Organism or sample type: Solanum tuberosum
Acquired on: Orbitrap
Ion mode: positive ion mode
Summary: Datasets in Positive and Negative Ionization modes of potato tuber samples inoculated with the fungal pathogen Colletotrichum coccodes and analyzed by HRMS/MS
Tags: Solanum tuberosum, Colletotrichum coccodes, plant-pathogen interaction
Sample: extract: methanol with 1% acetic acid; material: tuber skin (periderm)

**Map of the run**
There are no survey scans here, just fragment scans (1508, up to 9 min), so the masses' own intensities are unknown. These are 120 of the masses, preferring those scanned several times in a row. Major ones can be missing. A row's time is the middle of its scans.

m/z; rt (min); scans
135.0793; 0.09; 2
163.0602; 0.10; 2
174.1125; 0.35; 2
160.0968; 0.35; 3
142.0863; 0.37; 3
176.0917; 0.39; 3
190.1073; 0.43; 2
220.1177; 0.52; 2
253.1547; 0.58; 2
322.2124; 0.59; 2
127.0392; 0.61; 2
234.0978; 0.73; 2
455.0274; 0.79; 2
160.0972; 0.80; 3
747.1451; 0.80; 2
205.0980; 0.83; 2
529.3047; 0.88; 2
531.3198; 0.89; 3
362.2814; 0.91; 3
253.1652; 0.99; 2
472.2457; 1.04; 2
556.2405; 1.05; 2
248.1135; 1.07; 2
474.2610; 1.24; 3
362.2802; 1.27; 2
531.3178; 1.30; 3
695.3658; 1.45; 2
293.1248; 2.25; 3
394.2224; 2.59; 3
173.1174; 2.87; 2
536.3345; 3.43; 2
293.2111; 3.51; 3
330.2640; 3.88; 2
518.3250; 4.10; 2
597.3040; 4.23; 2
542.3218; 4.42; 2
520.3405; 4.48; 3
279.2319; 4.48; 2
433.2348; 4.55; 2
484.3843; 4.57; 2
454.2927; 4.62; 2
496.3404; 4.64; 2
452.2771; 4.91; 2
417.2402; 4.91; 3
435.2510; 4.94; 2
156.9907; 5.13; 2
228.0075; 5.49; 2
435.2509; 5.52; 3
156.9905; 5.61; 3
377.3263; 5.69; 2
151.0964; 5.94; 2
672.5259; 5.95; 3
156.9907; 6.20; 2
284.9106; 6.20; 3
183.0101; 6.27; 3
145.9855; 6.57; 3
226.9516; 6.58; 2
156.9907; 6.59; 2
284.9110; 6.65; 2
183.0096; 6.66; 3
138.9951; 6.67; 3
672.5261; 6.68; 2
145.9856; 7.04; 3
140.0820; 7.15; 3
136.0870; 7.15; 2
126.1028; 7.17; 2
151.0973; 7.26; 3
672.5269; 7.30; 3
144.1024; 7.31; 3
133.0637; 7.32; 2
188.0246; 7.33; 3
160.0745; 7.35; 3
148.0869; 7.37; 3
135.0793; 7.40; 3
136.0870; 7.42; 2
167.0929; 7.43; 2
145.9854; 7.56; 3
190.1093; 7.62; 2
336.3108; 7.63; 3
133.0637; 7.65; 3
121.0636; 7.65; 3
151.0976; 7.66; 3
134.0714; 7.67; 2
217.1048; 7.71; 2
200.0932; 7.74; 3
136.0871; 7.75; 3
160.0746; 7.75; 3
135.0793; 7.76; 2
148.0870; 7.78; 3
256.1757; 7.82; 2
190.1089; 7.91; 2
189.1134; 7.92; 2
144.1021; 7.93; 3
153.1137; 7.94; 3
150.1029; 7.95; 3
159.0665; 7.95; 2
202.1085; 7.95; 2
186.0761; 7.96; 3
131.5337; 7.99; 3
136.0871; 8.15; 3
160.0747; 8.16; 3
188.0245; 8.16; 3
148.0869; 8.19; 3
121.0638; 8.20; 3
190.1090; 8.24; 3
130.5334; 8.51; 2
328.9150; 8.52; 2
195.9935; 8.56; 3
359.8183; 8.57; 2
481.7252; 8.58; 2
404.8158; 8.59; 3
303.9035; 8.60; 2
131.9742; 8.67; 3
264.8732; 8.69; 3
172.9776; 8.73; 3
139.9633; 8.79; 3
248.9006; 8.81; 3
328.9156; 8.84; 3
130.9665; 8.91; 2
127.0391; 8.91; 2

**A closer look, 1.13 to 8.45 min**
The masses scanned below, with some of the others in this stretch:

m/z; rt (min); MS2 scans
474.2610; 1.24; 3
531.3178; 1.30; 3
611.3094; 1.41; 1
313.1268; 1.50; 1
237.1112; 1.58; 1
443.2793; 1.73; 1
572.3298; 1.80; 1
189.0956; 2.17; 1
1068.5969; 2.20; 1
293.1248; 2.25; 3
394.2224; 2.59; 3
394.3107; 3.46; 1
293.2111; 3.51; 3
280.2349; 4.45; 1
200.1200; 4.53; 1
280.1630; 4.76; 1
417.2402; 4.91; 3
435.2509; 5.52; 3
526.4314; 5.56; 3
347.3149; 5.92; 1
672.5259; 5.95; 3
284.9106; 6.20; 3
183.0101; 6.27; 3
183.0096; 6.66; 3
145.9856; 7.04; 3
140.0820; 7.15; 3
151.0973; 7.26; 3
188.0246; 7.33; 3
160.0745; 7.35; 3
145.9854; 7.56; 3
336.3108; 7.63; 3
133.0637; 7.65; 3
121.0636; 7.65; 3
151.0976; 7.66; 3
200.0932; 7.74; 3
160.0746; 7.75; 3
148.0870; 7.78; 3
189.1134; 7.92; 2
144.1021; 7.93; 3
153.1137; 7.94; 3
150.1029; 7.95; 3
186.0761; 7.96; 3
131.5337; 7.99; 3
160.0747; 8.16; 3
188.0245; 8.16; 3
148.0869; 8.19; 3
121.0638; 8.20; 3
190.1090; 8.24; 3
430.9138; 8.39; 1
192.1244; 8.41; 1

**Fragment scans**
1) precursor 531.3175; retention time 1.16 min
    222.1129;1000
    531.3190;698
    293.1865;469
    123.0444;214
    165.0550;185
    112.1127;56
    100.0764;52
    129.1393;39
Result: [M+H]+ of C28H42N4O6, probably Kukoamine A, O=C(CCc1ccc(O)c(O)c1)NCCCNCCCCNCCCNC(=O)CCc1ccc(O)c(O)c1. (p = 0.82).
Possible structures for C28H42N4O6 [M+H]+ (probability): Kukoamine A, O=C(CCc1ccc(O)c(O)c1)NCCCNCCCCNCCCNC(=O)CCc1ccc(O)c(O)c1 (82%); Kukoamine B, NCCCN(CCCCNCCCNC(=O)CCc1ccc(O)c(O)c1)C(=O)CCc1ccc(O)c(O)c1 (14%); other (4%)
Fragment ions: 100.0764 C5H10NO+; 112.1127 C7H14N+; 123.0444 C7H7O2+; 165.0550 C9H9O3+; 222.1129 C12H16NO3+; 293.1865 C16H25N2O3+; 531.3190 precursor

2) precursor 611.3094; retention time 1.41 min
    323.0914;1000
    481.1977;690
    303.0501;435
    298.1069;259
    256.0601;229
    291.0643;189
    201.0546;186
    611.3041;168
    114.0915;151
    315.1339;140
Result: C32H43N4O8+; most likely C32H42N4O8 as [M+H]+. No structure assigned. (p = 0.73).
Possible structures for C32H42N4O8 [M+H]+ (probability): COc1cc(C2c3cc(O)c(OC)cc3C=C(C(=O)NCCCCNC(C)=O)C2C(=O)NCCCCNC(C)=O)ccc1O (in silico) (18%); other (82%)
Fragment ions: 114.0915 C6H12NO+; 201.0546 C12H9O3+; 291.0643 C16H9N3O3+•; 303.0501 C15H11O7+; 315.1339 C17H19N2O4+; 481.1977 C26H29N2O7+; 611.3041 precursor

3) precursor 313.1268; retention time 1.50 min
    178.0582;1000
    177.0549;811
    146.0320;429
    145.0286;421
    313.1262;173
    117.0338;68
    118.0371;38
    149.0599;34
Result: Composition C18H18NO4+; not identified further. What was isolated is the M+1 isotope of that ion.

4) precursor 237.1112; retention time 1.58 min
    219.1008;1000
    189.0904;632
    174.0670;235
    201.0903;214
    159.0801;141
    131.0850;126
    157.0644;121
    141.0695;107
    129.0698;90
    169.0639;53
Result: Composition C13H17O4+; not identified further. This scan alone may not settle the call.

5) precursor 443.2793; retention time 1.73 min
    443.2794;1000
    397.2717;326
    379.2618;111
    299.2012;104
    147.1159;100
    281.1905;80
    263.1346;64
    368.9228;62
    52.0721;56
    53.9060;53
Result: Composition C27H39O5+; not identified further. This scan alone may not settle the call.

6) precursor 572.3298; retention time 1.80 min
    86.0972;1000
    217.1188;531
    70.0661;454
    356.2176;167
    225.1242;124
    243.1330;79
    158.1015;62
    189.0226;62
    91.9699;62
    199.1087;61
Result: C26H46N5O9+; most likely C26H45N5O9 as [M+H]+. No structure assigned. (p = 0.89).
Fragment ions: 70.0661 C4H8N+; 86.0972 C5H12N+; 199.1087 C9H15N2O3+; 217.1188 C9H17N2O4+; 225.1242 C11H17N2O3+; 356.2176 C17H30N3O5+

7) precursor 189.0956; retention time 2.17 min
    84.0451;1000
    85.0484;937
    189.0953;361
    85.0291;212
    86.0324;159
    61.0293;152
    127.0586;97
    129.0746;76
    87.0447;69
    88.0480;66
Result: Composition C8H14NO4+; not identified further. What was isolated is the M+1 isotope of that ion. (p = 0.98)

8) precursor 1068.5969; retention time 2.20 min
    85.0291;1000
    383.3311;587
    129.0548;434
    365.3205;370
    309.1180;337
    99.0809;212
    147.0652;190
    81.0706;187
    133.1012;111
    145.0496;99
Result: Tentative composition C51H90NO22+. The call may need more than this one scan. (p = 0.62).
Fragment ions: 81.0706 C6H9+; 85.0291 C4H5O2+; 99.0809 C6H11O+; 129.0548 C6H9O3+; 133.1012 C10H13+; 145.0496 C6H9O4+; 147.0652 C6H11O4+; 309.1180 C12H21O9+; 365.3205 C27H41+; 383.3311 C27H43O+

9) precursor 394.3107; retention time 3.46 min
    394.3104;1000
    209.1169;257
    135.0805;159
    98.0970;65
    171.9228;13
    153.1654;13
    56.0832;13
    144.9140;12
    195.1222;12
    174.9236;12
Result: Fragments with one fitting formula: 98.0970 C6H12N+. Formula candidates: C20H45NO4P+, score 0.32. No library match.

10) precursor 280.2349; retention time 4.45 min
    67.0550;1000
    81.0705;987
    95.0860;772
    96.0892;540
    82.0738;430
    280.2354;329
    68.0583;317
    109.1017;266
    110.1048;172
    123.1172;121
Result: Composition C18H31O2+; not identified further. What was isolated is the M+1 isotope of that ion. (p = 0.93)

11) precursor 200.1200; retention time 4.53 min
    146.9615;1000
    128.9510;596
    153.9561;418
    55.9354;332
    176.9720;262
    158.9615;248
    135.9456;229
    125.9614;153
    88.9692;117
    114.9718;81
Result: Formula: undetermined. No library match.

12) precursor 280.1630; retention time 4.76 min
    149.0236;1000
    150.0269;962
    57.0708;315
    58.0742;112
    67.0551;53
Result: Fragments with one fitting formula: 67.0551 C5H7+, 57.0708 C4H9+. Formula: undetermined. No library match.

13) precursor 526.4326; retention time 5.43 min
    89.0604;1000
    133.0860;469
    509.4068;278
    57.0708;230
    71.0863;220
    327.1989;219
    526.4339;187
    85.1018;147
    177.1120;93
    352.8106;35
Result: [M+NH4]+ of C27H56O8; a weak lead is CCCCCCCCCCCCCOCCOCCOCCOCCOCCOCCOCCO or something close to it. (p = 0.70).
Fragment ions: 57.0708 C4H9+; 71.0863 C5H11+; 85.1018 C6H13+; 509.4068 C27H57O8+; 526.4339 precursor

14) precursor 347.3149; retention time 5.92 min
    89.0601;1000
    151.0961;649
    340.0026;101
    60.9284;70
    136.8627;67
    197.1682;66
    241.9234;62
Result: C20H43O4+; most likely C20H42O4 as [M+H]+. No structure assigned. (p = 0.72).
Possible structures for C20H42O4 [M+H]+ (probability): 2-[2-(2-tetradecoxyethoxy)ethoxy]ethanol, CCCCCCCCCCCCCCOCCOCCOCCO (43%); 2-[2-(2-tetradecan-2-yloxyethoxy)ethoxy]ethanol, CCCCCCCCCCCCC(C)OCCOCCOCCO (9%); other (48%)
Fragment ions: 151.0961 C6H15O4+

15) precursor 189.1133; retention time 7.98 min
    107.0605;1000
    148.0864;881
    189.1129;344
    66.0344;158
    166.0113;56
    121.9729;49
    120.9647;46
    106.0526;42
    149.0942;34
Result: Composition C10H13N4+; not identified further. This scan alone may not settle the call. (p = 0.98).
Fragment ions: 66.0344 C4H4N+; 107.0605 C6H7N2+; 189.1129 precursor

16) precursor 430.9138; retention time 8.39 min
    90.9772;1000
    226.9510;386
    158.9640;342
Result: Reads as salt cluster ion. (p = 0.84)

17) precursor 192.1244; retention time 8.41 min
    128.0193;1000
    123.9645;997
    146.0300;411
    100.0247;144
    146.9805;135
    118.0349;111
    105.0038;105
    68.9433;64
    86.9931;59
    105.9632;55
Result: Composition C9H14N5+; not identified further. This scan alone may not settle the call. Some main peaks are unassigned, so the spectrum may be mixed.

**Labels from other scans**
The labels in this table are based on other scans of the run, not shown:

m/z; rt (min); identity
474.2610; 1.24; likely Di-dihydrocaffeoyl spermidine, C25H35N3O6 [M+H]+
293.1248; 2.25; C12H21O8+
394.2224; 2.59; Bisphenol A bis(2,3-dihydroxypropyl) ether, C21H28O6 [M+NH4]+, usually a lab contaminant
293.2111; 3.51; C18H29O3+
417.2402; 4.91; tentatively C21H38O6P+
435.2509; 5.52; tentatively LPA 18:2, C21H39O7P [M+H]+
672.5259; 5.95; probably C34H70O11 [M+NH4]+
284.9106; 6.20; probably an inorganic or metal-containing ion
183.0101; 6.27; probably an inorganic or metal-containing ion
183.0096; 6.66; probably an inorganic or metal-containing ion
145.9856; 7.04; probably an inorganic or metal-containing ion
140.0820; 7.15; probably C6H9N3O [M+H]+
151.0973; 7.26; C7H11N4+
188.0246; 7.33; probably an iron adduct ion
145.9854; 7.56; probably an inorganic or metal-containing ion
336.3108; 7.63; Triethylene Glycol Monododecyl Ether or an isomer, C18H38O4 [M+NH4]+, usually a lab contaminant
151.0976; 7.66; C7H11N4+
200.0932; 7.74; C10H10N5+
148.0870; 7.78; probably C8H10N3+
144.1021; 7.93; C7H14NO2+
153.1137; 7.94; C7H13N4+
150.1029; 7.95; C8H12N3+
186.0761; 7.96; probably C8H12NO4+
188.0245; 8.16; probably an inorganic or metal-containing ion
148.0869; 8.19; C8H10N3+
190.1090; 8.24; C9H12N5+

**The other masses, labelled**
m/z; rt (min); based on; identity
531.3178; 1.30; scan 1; likely Kukoamine A, C28H42N4O6 [M+H]+
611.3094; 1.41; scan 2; probably C32H42N4O8 [M+H]+
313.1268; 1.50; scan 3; perhaps an isotope peak of C18H18NO4+
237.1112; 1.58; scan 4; probably C13H17O4+
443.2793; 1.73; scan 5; probably C27H39O5+
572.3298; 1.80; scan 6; probably C26H45N5O9 [M+H]+
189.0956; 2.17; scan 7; perhaps an isotope peak of C8H14NO4+
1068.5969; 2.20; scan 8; tentatively C51H90NO22+
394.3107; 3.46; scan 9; unassigned
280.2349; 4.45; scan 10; perhaps an isotope peak of C18H31O2+
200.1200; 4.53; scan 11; unassigned
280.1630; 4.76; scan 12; unassigned
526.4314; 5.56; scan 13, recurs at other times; tentatively CCCCCCCCCCCCCOCCOCCOCCOCCOCCOCCOCCO or an isomer, C27H56O8 [M+NH4]+, usually a lab contaminant (perhaps background, or a peak's tail)
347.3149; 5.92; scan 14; probably C20H42O4 [M+H]+
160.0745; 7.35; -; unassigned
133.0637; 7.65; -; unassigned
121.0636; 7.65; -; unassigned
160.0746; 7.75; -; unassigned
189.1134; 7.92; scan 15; probably C10H13N4+
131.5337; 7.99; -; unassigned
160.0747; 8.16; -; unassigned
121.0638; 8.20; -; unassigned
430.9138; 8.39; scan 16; probably a salt cluster ion
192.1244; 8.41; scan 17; probably C9H14N5+ (the spectrum may be mixed)